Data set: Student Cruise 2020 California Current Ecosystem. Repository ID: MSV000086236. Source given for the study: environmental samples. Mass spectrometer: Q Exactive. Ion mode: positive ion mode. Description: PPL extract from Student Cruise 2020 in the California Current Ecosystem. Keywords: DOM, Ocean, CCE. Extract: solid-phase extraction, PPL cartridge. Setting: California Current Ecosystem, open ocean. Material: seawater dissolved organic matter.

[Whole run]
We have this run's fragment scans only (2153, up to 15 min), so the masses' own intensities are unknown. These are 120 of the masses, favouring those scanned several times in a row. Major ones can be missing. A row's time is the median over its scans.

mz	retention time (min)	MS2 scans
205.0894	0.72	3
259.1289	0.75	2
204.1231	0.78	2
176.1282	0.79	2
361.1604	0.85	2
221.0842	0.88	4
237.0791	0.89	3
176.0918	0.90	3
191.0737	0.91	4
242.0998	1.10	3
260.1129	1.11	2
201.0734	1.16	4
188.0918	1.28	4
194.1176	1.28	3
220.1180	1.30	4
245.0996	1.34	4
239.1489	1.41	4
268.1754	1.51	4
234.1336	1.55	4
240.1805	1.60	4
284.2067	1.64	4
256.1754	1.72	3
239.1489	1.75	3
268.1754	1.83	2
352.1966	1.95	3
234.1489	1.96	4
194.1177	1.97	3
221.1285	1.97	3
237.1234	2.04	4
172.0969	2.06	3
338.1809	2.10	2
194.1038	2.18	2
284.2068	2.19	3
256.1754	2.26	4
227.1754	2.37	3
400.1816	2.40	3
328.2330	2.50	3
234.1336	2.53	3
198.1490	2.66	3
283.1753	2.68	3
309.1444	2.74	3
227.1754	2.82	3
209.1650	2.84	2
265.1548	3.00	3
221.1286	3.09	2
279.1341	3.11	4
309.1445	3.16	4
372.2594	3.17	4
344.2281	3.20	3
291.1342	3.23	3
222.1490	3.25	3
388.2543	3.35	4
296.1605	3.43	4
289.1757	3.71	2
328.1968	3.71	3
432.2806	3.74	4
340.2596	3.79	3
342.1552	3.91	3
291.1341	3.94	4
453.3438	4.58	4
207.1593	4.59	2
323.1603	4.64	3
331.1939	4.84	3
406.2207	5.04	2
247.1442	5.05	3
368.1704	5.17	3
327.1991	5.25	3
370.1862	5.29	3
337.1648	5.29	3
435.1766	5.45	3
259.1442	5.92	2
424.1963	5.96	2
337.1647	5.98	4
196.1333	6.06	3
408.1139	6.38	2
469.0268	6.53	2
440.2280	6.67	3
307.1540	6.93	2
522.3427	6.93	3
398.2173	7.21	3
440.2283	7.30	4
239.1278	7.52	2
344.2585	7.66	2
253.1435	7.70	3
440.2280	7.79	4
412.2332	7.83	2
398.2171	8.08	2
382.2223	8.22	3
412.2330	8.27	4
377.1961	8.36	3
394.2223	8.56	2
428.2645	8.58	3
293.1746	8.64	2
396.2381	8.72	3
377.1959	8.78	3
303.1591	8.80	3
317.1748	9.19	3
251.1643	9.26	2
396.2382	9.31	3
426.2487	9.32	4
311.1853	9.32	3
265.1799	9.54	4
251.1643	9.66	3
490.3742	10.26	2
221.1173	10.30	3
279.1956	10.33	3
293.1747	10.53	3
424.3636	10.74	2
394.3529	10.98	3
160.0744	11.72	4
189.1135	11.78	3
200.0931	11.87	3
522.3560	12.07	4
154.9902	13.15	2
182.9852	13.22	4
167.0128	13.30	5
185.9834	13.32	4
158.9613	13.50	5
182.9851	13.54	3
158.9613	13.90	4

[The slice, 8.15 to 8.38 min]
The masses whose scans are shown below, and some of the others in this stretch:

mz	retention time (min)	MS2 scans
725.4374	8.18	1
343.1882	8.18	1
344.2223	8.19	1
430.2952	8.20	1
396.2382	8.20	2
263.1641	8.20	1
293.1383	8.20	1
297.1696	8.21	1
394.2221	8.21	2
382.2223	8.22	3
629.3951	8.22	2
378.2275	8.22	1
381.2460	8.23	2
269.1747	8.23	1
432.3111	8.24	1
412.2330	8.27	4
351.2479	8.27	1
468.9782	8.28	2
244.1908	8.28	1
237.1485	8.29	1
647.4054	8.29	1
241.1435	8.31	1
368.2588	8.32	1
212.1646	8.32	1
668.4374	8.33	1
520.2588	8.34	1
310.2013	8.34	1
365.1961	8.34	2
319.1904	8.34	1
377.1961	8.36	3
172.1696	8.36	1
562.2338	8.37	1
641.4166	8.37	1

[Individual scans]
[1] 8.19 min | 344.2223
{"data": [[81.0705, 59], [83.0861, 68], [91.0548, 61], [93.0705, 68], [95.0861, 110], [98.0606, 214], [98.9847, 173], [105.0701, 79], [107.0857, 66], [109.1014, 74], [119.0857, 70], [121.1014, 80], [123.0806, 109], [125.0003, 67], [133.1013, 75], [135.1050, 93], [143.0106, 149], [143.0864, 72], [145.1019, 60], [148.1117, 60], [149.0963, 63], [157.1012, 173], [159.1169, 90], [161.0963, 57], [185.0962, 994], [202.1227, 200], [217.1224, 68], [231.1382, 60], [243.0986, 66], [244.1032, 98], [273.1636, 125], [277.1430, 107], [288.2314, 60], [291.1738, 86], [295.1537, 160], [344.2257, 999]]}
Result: Ion formula C21H30NO3+; adduct and structure open. (p = 0.91).
Fragment ions: 344.2257 precursor | 231.1382 C15H19O2+ | 217.1224 C14H17O2+ | 202.1227 C13H16NO+ | 185.0962 C13H13O+ | 161.0963 C11H13O+ | 159.1169 C12H15+ | 157.1012 C12H13+ | 149.0963 C10H13O+ | 148.1117 C10H14N+ | 143.0864 C11H11+ | 123.0806 C8H11O+ | 119.0857 C9H11+ | 109.1014 C8H13+ | 107.0857 C8H11+ | 105.0701 C8H9+ | 98.0606 C5H8NO+ | 95.0861 C7H11+ | 93.0705 C7H9+ | 91.0548 C7H7+ | 83.0861 C6H11+ | 81.0705 C6H9+

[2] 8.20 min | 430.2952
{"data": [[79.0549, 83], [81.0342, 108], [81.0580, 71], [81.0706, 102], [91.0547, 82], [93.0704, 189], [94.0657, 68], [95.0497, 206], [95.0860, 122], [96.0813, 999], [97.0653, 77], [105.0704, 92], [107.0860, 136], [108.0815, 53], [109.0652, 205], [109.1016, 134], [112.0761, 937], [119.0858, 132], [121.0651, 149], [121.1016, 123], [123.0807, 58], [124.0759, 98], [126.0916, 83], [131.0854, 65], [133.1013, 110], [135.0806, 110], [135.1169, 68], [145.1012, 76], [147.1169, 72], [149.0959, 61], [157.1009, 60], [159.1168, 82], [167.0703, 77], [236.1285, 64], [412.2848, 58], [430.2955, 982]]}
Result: Ion formula C26H40NO4+; adduct and structure open. (p = 1.00).
Fragment ions: 430.2955 precursor | 236.1285 C13H18NO3+ | 167.0703 C9H11O3+ | 159.1168 C12H15+ | 157.1009 C12H13+ | 149.0959 C10H13O+ | 147.1169 C11H15+ | 135.1169 C10H15+ | 135.0806 C9H11O+ | 131.0854 C10H11+ | 126.0916 C7H12NO+ | 124.0759 C7H10NO+ | 123.0807 C8H11O+ | 121.0651 C8H9O+ | 119.0858 C9H11+ | 112.0761 C6H10NO+ | 109.1016 C8H13+ | 109.0652 C7H9O+ | 108.0815 C7H10N+ | 107.0860 C8H11+ | 105.0704 C8H9+ | 97.0653 C6H9O+ | 96.0813 C6H10N+ | 95.0860 C7H11+ | 95.0497 C6H7O+ | 94.0657 C6H8N+ | 93.0704 C7H9+ | 91.0547 C7H7+ | 81.0706 C6H9+ | 81.0342 C5H5O+ | 79.0549 C6H7+

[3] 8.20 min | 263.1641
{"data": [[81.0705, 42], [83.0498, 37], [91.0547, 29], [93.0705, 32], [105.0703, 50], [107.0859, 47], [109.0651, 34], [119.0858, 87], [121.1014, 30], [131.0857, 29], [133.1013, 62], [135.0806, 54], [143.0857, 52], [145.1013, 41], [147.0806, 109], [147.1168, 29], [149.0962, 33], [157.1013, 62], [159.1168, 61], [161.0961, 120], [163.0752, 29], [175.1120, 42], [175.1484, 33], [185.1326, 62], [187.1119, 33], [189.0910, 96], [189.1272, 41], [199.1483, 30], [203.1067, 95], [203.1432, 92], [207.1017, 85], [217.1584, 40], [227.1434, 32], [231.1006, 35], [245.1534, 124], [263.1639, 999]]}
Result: Ion formula C16H23O3+; adduct and structure open. (p = 1.00).
Fragment ions: 263.1639 precursor | 227.1434 C16H19O+ (2 H2O lost) | 207.1017 C12H15O3+ (C4H8 lost) | 203.1432 C14H19O+ (C2H4O2 lost) | 203.1067 C13H15O2+ (C3H8O lost) | 199.1483 C15H19+ (CH2O2 + H2O lost) | 189.1272 C13H17O+ (C3H6O2 lost) | 189.0910 C12H13O2+ (C4H10O lost) | 187.1119 C13H15O+ (C3H8O2 lost) | 185.1326 C14H17+ (C2H6O3 lost) | 175.1484 C13H19+ (C3H4O3 lost) | 175.1120 C12H15O+ (C4H8O2 lost) | 163.0752 C10H11O2+ | 161.0961 C11H13O+ | 159.1168 C12H15+ | 157.1013 C12H13+ | 149.0962 C10H13O+ | 147.1168 C11H15+ | 147.0806 C10H11O+ | 143.0857 C11H11+ | 135.0806 C9H11O+ | 131.0857 C10H11+ | 119.0858 C9H11+ | 109.0651 C7H9O+ | 107.0859 C8H11+ | 105.0703 C8H9+ | 93.0705 C7H9+ | 91.0547 C7H7+ | 83.0498 C5H7O+ | 81.0705 C6H9+

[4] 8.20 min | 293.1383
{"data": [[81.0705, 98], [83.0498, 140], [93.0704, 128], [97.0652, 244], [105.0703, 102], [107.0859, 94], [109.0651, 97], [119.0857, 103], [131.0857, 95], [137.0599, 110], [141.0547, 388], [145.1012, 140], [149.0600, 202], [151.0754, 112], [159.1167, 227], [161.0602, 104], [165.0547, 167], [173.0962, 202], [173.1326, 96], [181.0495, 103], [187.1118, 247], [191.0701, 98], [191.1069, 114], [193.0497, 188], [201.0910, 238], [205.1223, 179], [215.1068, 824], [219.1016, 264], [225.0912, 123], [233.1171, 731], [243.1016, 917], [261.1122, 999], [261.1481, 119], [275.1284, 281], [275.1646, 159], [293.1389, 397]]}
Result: Ion formula C16H21O5+; adduct and structure open. (p = 1.00).
Fragment ions: 293.1389 precursor | 275.1284 C16H19O4+ (H2O lost) | 261.1122 C15H17O4+ (CH4O lost) | 243.1016 C15H15O3+ | 233.1171 C14H17O3+ (C2H4O2 lost) | 225.0912 C15H13O2+ | 219.1016 C13H15O3+ (C3H6O2 lost) | 215.1068 C14H15O2+ (C2H6O3 lost) | 205.1223 C13H17O2+ (C3H4O3 lost) | 201.0910 C13H13O2+ (C3H8O3 lost) | 193.0497 C10H9O4+ | 191.1069 C12H15O2+ | 191.0701 C11H11O3+ | 187.1118 C13H15O+ | 181.0495 C9H9O4+ | 173.1326 C13H17+ | 173.0962 C12H13O+ | 165.0547 C9H9O3+ | 161.0602 C10H9O2+ | 159.1167 C12H15+ | 151.0754 C9H11O2+ | 149.0600 C9H9O2+ | 141.0547 C7H9O3+ | 137.0599 C8H9O2+ | 131.0857 C10H11+ | 119.0857 C9H11+ | 109.0651 C7H9O+ | 107.0859 C8H11+ | 105.0703 C8H9+ | 97.0652 C6H9O+ | 93.0704 C7H9+ | 83.0498 C5H7O+ | 81.0705 C6H9+

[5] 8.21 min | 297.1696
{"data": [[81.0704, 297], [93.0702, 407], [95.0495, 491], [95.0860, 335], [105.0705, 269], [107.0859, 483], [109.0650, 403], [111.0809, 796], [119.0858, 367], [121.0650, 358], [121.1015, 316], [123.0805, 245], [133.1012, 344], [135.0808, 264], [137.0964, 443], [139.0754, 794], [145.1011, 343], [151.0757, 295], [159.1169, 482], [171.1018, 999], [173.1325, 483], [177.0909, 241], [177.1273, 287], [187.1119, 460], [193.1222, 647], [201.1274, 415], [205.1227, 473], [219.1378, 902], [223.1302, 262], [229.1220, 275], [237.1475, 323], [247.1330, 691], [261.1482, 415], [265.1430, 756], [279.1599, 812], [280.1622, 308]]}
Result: Ion formula C16H25O5+; adduct and structure open. (p = 1.00).
Fragment ions: 279.1599 C16H23O4+ (H2O lost) | 247.1330 C15H19O3+ | 219.1378 C14H19O2+ (C2H6O3 lost) | 205.1227 C13H17O2+ (C3H8O3 lost) | 201.1274 C14H17O+ | 193.1222 C12H17O2+ | 187.1119 C13H15O+ | 177.1273 C12H17O+ | 177.0909 C11H13O2+ | 173.1325 C13H17+ | 171.1018 C9H15O3+ | 159.1169 C12H15+ | 151.0757 C9H11O2+ | 139.0754 C8H11O2+ | 137.0964 C9H13O+ | 135.0808 C9H11O+ | 123.0805 C8H11O+ | 121.0650 C8H9O+ | 119.0858 C9H11+ | 111.0809 C7H11O+ | 109.0650 C7H9O+ | 107.0859 C8H11+ | 105.0705 C8H9+ | 95.0860 C7H11+ | 95.0495 C6H7O+ | 93.0702 C7H9+ | 81.0704 C6H9+

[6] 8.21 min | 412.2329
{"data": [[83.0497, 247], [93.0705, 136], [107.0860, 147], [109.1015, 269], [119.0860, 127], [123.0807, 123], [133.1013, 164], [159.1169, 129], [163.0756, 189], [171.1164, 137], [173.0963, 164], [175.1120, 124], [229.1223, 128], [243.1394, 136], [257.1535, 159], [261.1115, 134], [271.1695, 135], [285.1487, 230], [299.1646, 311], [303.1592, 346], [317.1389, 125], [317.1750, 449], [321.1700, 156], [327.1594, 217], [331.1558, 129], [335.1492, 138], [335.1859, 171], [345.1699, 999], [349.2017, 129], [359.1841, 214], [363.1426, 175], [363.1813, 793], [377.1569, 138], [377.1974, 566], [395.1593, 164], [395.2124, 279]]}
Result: C21H34NO7+; most likely C21H30O7 as [M+NH4]+. No structure assigned. (p = 0.96).
Fragment ions: 377.1974 C21H29O6+ (H2O + NH3 lost) | 363.1813 C20H27O6+ | 349.2017 C20H29O5+ (CH5NO2 lost) | 345.1699 C20H25O5+ | 335.1859 C19H27O5+ (C2H7NO2 lost) | 335.1492 C18H23O6+ | 331.1558 C19H23O5+ | 327.1594 C20H23O4+ | 321.1700 C18H25O5+ (C3H9NO2 lost) | 317.1750 C19H25O4+ | 317.1389 C18H21O5+ | 303.1592 C18H23O4+ | 299.1646 C19H23O3+ | 285.1487 C18H21O3+ | 271.1695 C18H23O2+ | 175.1120 C12H15O+ | 173.0963 C12H13O+ | 163.0756 C10H11O2+ | 159.1169 C12H15+ | 123.0807 C8H11O+ | 119.0860 C9H11+ | 109.1015 C8H13+ | 107.0860 C8H11+ | 93.0705 C7H9+ | 83.0497 C5H7O+

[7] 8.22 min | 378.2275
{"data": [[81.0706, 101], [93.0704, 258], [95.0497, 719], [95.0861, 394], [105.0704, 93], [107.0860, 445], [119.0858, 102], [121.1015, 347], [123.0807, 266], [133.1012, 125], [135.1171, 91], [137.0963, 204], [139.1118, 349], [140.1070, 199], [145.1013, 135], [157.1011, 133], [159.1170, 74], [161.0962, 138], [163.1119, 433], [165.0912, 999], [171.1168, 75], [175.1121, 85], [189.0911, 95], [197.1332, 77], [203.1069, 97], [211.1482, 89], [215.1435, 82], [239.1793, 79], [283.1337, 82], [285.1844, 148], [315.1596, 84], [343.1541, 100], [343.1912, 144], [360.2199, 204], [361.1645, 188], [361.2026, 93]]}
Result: Ion formula C21H32NO5+; adduct and structure open. (p = 0.97).
Fragment ions: 361.2026 C21H29O5+ (NH3 lost) | 343.1912 C21H27O4+ (H2O + NH3 lost) | 315.1596 C19H23O4+ | 283.1337 C18H19O3+ | 239.1793 C18H23+ | 215.1435 C15H19O+ | 211.1482 C16H19+ | 203.1069 C13H15O2+ | 197.1332 C15H17+ | 189.0911 C12H13O2+ | 175.1121 C12H15O+ | 171.1168 C13H15+ | 165.0912 C10H13O2+ | 163.1119 C11H15O+ | 161.0962 C11H13O+ | 159.1170 C12H15+ | 157.1011 C12H13+ | 140.1070 C8H14NO+ | 139.1118 C9H15O+ | 137.0963 C9H13O+ | 135.1171 C10H15+ | 123.0807 C8H11O+ | 119.0858 C9H11+ | 107.0860 C8H11+ | 105.0704 C8H9+ | 95.0861 C7H11+ | 95.0497 C6H7O+ | 93.0704 C7H9+ | 81.0706 C6H9+

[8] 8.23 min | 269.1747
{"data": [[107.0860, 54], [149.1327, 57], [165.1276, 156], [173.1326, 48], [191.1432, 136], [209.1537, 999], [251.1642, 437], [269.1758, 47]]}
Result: C15H25O4+; most likely C15H24O4 as [M+H]+. No structure assigned. (p = 0.93).
Fragment ions: 269.1758 precursor | 251.1642 C15H23O3+ (H2O lost) | 209.1537 C13H21O2+ (C2H4O2 lost) | 191.1432 C13H19O+ (C2H6O3 lost) | 173.1326 C13H17+ | 165.1276 C11H17O+ | 149.1327 C11H17+ | 107.0860 C8H11+

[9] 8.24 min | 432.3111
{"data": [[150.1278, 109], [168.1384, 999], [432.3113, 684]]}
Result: Ion formula C26H42NO4+; adduct and structure open. (p = 1.00).
Fragment ions: 432.3113 precursor | 168.1384 C10H18NO+ | 150.1278 C10H16N+

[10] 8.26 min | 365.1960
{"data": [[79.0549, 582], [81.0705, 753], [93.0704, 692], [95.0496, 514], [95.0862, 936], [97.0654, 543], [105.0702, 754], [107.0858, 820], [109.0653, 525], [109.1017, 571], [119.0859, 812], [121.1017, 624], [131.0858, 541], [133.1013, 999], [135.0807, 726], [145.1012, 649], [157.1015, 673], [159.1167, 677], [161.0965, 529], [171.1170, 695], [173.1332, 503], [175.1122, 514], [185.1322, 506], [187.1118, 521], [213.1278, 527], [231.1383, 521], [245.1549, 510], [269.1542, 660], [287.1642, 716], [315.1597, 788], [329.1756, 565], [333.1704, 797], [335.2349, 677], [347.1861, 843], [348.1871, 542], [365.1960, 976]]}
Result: Ion formula C20H29O6+; adduct and structure open. (p = 1.00).
Fragment ions: 365.1960 precursor | 347.1861 C20H27O5+ (H2O lost) | 333.1704 C19H25O5+ (CH4O lost) | 329.1756 C20H25O4+ (2 H2O lost) | 315.1597 C19H23O4+ | 287.1642 C18H23O3+ (C2H6O3 lost) | 269.1542 C18H21O2+ | 245.1549 C16H21O2+ | 231.1383 C15H19O2+ | 213.1278 C15H17O+ | 187.1118 C13H15O+ | 185.1322 C14H17+ | 175.1122 C12H15O+ | 173.1332 C13H17+ | 171.1170 C13H15+ | 161.0965 C11H13O+ | 159.1167 C12H15+ | 157.1015 C12H13+ | 135.0807 C9H11O+ | 131.0858 C10H11+ | 119.0859 C9H11+ | 109.1017 C8H13+ | 109.0653 C7H9O+ | 107.0858 C8H11+ | 105.0702 C8H9+ | 97.0654 C6H9O+ | 95.0862 C7H11+ | 95.0496 C6H7O+ | 93.0704 C7H9+ | 81.0705 C6H9+ | 79.0549 C6H7+

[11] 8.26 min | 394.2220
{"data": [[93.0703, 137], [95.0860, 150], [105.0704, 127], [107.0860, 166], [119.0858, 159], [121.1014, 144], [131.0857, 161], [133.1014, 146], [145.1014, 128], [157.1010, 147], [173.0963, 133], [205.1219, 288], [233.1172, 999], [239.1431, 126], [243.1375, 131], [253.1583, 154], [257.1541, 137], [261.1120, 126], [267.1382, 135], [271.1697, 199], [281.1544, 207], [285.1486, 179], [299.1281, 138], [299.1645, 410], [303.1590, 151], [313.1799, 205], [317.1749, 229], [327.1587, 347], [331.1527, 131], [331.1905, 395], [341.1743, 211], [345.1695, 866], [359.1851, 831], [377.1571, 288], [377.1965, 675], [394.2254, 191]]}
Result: C21H32NO6+; most likely C21H28O6 as [M+NH4]+. No structure assigned. (p = 0.95).
Fragment ions: 394.2254 precursor | 377.1965 C21H29O6+ (NH3 lost) | 317.1749 C19H25O4+ (C2H7NO2 lost) | 299.1645 C19H23O3+ | 299.1281 C18H19O4+ | 285.1486 C18H21O3+ | 281.1544 C19H21O2+ | 271.1697 C18H23O2+ | 267.1382 C18H19O2+ | 257.1541 C17H21O2+ | 233.1172 C14H17O3+ | 173.0963 C12H13O+ | 157.1010 C12H13+ | 131.0857 C10H11+ | 119.0858 C9H11+ | 107.0860 C8H11+ | 105.0704 C8H9+ | 95.0860 C7H11+ | 93.0703 C7H9+

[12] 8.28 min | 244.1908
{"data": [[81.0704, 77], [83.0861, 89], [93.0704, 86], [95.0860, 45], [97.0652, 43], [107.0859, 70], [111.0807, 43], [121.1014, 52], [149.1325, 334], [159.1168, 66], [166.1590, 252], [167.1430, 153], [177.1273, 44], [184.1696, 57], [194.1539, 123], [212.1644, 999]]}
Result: C13H26NO3+; most likely C13H25NO3 as [M+H]+. No structure assigned. (p = 1.00). Class: Fatty Acyls.
Fragment ions: 212.1644 C12H22NO2+ (CH4O lost) | 194.1539 C12H20NO+ | 184.1696 C11H22NO+ (C2H4O2 lost) | 177.1273 C12H17O+ | 167.1430 C11H19O+ (C2H7NO2 lost) | 166.1590 C11H20N+ (C2H6O3 lost) | 159.1168 C12H15+ | 149.1325 C11H17+ | 111.0807 C7H11O+ | 107.0859 C8H11+ | 97.0652 C6H9O+ | 95.0860 C7H11+ | 93.0704 C7H9+ | 83.0861 C6H11+ | 81.0704 C6H9+

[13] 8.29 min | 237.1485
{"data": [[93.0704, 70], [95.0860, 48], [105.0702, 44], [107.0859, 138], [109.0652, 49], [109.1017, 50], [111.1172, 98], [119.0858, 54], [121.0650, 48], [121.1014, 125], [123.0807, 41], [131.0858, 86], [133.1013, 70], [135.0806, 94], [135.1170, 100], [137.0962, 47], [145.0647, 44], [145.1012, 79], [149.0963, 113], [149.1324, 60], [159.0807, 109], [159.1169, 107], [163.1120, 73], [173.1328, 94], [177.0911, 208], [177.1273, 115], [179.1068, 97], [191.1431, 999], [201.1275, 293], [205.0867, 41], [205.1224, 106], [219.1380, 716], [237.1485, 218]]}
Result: C14H21O3+; most likely C14H20O3 as [M+H]+. No structure assigned. (p = 0.83).
Fragment ions: 237.1485 precursor | 219.1380 C14H19O2+ (H2O lost) | 205.1224 C13H17O2+ (CH4O lost) | 201.1275 C14H17O+ (2 H2O lost) | 191.1431 C13H19O+ (CH2O2 lost) | 179.1068 C11H15O2+ (C3H6O lost) | 177.1273 C12H17O+ (C2H4O2 lost) | 177.0911 C11H13O2+ (C3H8O lost) | 173.1328 C13H17+ (CH2O2 + H2O lost) | 163.1120 C11H15O+ (C3H6O2 lost) | 159.1169 C12H15+ (C2H6O3 lost) | 159.0807 C11H11O+ | 149.1324 C11H17+ (C3H4O3 lost) | 149.0963 C10H13O+ (C4H8O2 lost) | 137.0962 C9H13O+ | 135.1170 C10H15+ | 135.0806 C9H11O+ | 131.0858 C10H11+ | 123.0807 C8H11O+ | 121.0650 C8H9O+ | 119.0858 C9H11+ | 111.1172 C8H15+ | 109.1017 C8H13+ | 109.0652 C7H9O+ | 107.0859 C8H11+ | 105.0702 C8H9+ | 95.0860 C7H11+ | 93.0704 C7H9+
Possible structures for C14H20O3 [M+H]+ (probability): CC(=O)C=C(C)C12OOC(C=C1C)CC2(C)C, p=0.18 | foedanolide, CCCCC1C(=O)C(C)=C(C)C12CCC(=O)O2, p=0.04 | other, p=0.78

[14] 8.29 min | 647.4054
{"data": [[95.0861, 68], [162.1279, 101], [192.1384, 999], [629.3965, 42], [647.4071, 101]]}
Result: Formula candidates: C39H55N2O6+, score 0.73. Top candidate: [M+H]+ of C39H54N2O6. Under C39H55N2O6+: assigned product ions: 629.3965 C39H53N2O5+, 192.1384 C12H18NO+, 162.1279 C11H16N+, 95.0861 C7H11+. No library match.

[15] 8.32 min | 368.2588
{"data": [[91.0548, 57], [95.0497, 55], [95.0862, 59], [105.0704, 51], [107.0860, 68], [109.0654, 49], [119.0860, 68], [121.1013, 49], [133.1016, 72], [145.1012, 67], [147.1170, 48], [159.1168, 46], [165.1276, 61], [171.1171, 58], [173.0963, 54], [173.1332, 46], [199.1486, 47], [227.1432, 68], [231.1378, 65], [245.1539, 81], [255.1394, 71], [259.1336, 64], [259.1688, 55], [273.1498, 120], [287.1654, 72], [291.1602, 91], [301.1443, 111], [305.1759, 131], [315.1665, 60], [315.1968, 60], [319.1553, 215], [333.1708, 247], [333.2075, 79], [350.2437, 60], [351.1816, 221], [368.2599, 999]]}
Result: By mass alone: 173.1332 C13H17+, 173.0963 C12H13O+, 171.1171 C13H15+, 165.1276 C11H17O+, 147.1170 C11H15+, 119.0860 C9H11+, 109.0654 C7H9O+, 107.0860 C8H11+, 105.0704 C8H9+, 95.0862 C7H11+, 95.0497 C6H7O+, 91.0548 C7H7+. Formula: undetermined. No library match.

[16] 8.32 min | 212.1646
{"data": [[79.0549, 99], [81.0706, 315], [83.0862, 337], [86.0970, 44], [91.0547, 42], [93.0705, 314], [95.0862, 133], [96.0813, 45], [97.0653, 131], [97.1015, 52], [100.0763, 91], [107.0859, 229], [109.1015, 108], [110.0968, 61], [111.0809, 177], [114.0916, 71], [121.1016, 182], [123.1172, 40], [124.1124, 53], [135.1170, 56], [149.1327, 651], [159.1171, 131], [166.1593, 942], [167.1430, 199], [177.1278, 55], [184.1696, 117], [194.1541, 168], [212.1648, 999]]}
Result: Ion formula C12H22NO2+; adduct and structure open. (p = 1.00).
Fragment ions: 212.1648 precursor | 194.1541 C12H20NO+ (H2O lost) | 184.1696 C11H22NO+ (CO lost) | 177.1278 C12H17O+ (H2O + NH3 lost) | 167.1430 C11H19O+ (CH3NO lost) | 166.1593 C11H20N+ (CH2O2 lost) | 159.1171 C12H15+ (2 H2O + NH3 lost) | 149.1327 C11H17+ (CH5NO2 lost) | 135.1170 C10H15+ (C2H7NO2 lost) | 124.1124 C8H14N+ (C4H8O2 lost) | 123.1172 C9H15+ (C3H7NO2 lost) | 114.0916 C6H12NO+ (C6H10O lost) | 111.0809 C7H11O+ | 110.0968 C7H12N+ | 109.1015 C8H13+ | 107.0859 C8H11+ | 100.0763 C5H10NO+ | 97.1015 C7H13+ | 97.0653 C6H9O+ | 96.0813 C6H10N+ | 95.0862 C7H11+ | 93.0705 C7H9+ | 91.0547 C7H7+ | 86.0970 C5H12N+ | 83.0862 C6H11+ | 81.0706 C6H9+ | 79.0549 C6H7+

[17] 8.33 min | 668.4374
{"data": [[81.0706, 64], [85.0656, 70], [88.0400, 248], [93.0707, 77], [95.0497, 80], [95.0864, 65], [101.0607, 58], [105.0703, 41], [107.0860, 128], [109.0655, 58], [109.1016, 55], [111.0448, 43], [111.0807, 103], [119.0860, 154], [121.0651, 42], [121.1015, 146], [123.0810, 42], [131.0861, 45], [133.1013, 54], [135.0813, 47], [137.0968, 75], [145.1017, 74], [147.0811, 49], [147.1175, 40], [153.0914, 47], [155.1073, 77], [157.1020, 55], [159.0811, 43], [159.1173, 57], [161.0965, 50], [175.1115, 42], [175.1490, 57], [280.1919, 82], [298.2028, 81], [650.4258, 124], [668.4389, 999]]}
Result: Ion formula C36H62NO10+; adduct and structure open. (p = 1.00).
Fragment ions: 668.4389 precursor | 298.2028 C16H28NO4+ | 280.1919 C16H26NO3+ | 175.1490 C13H19+ | 175.1115 C12H15O+ | 161.0965 C11H13O+ | 159.1173 C12H15+ | 159.0811 C11H11O+ | 157.1020 C12H13+ | 155.1073 C9H15O2+ | 153.0914 C9H13O2+ | 147.1175 C11H15+ | 147.0811 C10H11O+ | 137.0968 C9H13O+ | 135.0813 C9H11O+ | 131.0861 C10H11+ | 123.0810 C8H11O+ | 121.0651 C8H9O+ | 119.0860 C9H11+ | 111.0807 C7H11O+ | 111.0448 C6H7O2+ | 109.1016 C8H13+ | 109.0655 C7H9O+ | 107.0860 C8H11+ | 105.0703 C8H9+ | 101.0607 C5H9O2+ | 95.0864 C7H11+ | 95.0497 C6H7O+ | 93.0707 C7H9+ | 88.0400 C3H6NO2+ | 85.0656 C5H9O+ | 81.0706 C6H9+

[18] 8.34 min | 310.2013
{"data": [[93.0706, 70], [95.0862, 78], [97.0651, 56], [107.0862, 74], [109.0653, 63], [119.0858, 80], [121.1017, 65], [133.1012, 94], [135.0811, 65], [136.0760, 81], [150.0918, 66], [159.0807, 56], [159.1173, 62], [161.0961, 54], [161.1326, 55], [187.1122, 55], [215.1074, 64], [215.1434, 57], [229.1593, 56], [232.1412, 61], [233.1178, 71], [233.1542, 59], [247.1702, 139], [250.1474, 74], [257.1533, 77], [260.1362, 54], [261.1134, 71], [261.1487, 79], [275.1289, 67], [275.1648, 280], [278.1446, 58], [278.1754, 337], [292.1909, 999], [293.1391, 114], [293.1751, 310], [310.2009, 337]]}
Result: Ion formula C17H28NO4+; adduct and structure open. (p = 1.00).
Fragment ions: 310.2009 precursor | 293.1751 C17H25O4+ (NH3 lost) | 292.1909 C17H26NO3+ (H2O lost) | 278.1754 C16H24NO3+ (CH4O lost) | 275.1648 C17H23O3+ (H2O + NH3 lost) | 261.1487 C16H21O3+ | 247.1702 C16H23O2+ (CH5NO2 lost) | 233.1542 C15H21O2+ (C2H7NO2 lost) | 233.1178 C14H17O3+ | 229.1593 C16H21O+ | 215.1434 C15H19O+ | 215.1074 C14H15O2+ | 161.1326 C12H17+ | 161.0961 C11H13O+ | 159.1173 C12H15+ | 159.0807 C11H11O+ | 150.0918 C9H12NO+ | 135.0811 C9H11O+ | 119.0858 C9H11+ | 109.0653 C7H9O+ | 107.0862 C8H11+ | 97.0651 C6H9O+ | 95.0862 C7H11+ | 93.0706 C7H9+

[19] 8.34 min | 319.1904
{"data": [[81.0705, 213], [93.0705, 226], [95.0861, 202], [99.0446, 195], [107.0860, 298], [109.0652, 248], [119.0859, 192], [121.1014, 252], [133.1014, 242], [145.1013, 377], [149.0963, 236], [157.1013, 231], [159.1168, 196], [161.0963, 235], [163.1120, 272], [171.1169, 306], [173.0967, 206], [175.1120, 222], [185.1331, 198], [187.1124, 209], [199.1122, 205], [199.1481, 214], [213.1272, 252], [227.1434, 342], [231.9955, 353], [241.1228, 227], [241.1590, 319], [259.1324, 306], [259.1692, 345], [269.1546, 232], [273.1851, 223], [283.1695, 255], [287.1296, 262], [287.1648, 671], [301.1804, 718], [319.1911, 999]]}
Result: Ion formula C19H27O4+; adduct and structure open. (p = 1.00).
Fragment ions: 319.1911 precursor | 301.1804 C19H25O3+ (H2O lost) | 287.1648 C18H23O3+ (CH4O lost) | 283.1695 C19H23O2+ (2 H2O lost) | 273.1851 C18H25O2+ (CH2O2 lost) | 269.1546 C18H21O2+ | 241.1590 C17H21O+ (C2H6O3 lost) | 241.1228 C16H17O2+ | 227.1434 C16H19O+ (C3H8O3 lost) | 213.1272 C15H17O+ | 199.1481 C15H19+ | 199.1122 C14H15O+ | 187.1124 C13H15O+ | 185.1331 C14H17+ | 175.1120 C12H15O+ | 173.0967 C12H13O+ | 171.1169 C13H15+ | 163.1120 C11H15O+ | 161.0963 C11H13O+ | 159.1168 C12H15+ | 157.1013 C12H13+ | 149.0963 C10H13O+ | 119.0859 C9H11+ | 109.0652 C7H9O+ | 107.0860 C8H11+ | 99.0446 C5H7O2+ | 95.0861 C7H11+ | 93.0705 C7H9+ | 81.0705 C6H9+

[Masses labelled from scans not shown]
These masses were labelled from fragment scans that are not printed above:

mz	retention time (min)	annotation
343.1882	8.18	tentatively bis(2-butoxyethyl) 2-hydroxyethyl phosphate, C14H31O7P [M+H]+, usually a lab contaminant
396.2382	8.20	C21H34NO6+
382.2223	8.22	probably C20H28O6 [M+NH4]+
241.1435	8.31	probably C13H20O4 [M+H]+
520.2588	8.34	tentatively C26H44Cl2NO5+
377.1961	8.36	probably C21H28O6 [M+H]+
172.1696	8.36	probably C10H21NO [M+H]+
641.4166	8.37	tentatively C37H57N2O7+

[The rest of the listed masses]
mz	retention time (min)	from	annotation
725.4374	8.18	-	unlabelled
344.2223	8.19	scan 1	C21H30NO3+
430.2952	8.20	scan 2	C26H40NO4+
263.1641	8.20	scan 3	C16H23O3+
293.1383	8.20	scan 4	C16H21O5+
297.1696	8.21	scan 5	C16H25O5+
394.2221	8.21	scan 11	probably C21H28O6 [M+NH4]+
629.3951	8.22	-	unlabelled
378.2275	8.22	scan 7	C21H32NO5+
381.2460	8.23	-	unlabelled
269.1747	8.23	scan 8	probably C15H24O4 [M+H]+
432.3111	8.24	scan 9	C26H42NO4+
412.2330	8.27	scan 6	probably C21H30O7 [M+NH4]+
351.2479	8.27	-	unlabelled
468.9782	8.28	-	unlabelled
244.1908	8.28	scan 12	probably C13H25NO3 [M+H]+
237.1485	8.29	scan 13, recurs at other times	probably C14H20O3 [M+H]+ (perhaps background, or a peak's tail)
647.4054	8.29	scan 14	unlabelled
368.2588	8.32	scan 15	unlabelled
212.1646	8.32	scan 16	C12H22NO2+
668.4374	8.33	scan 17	C36H62NO10+
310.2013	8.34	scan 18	C17H28NO4+
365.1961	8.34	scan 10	C20H29O6+
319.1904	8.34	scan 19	C19H27O4+
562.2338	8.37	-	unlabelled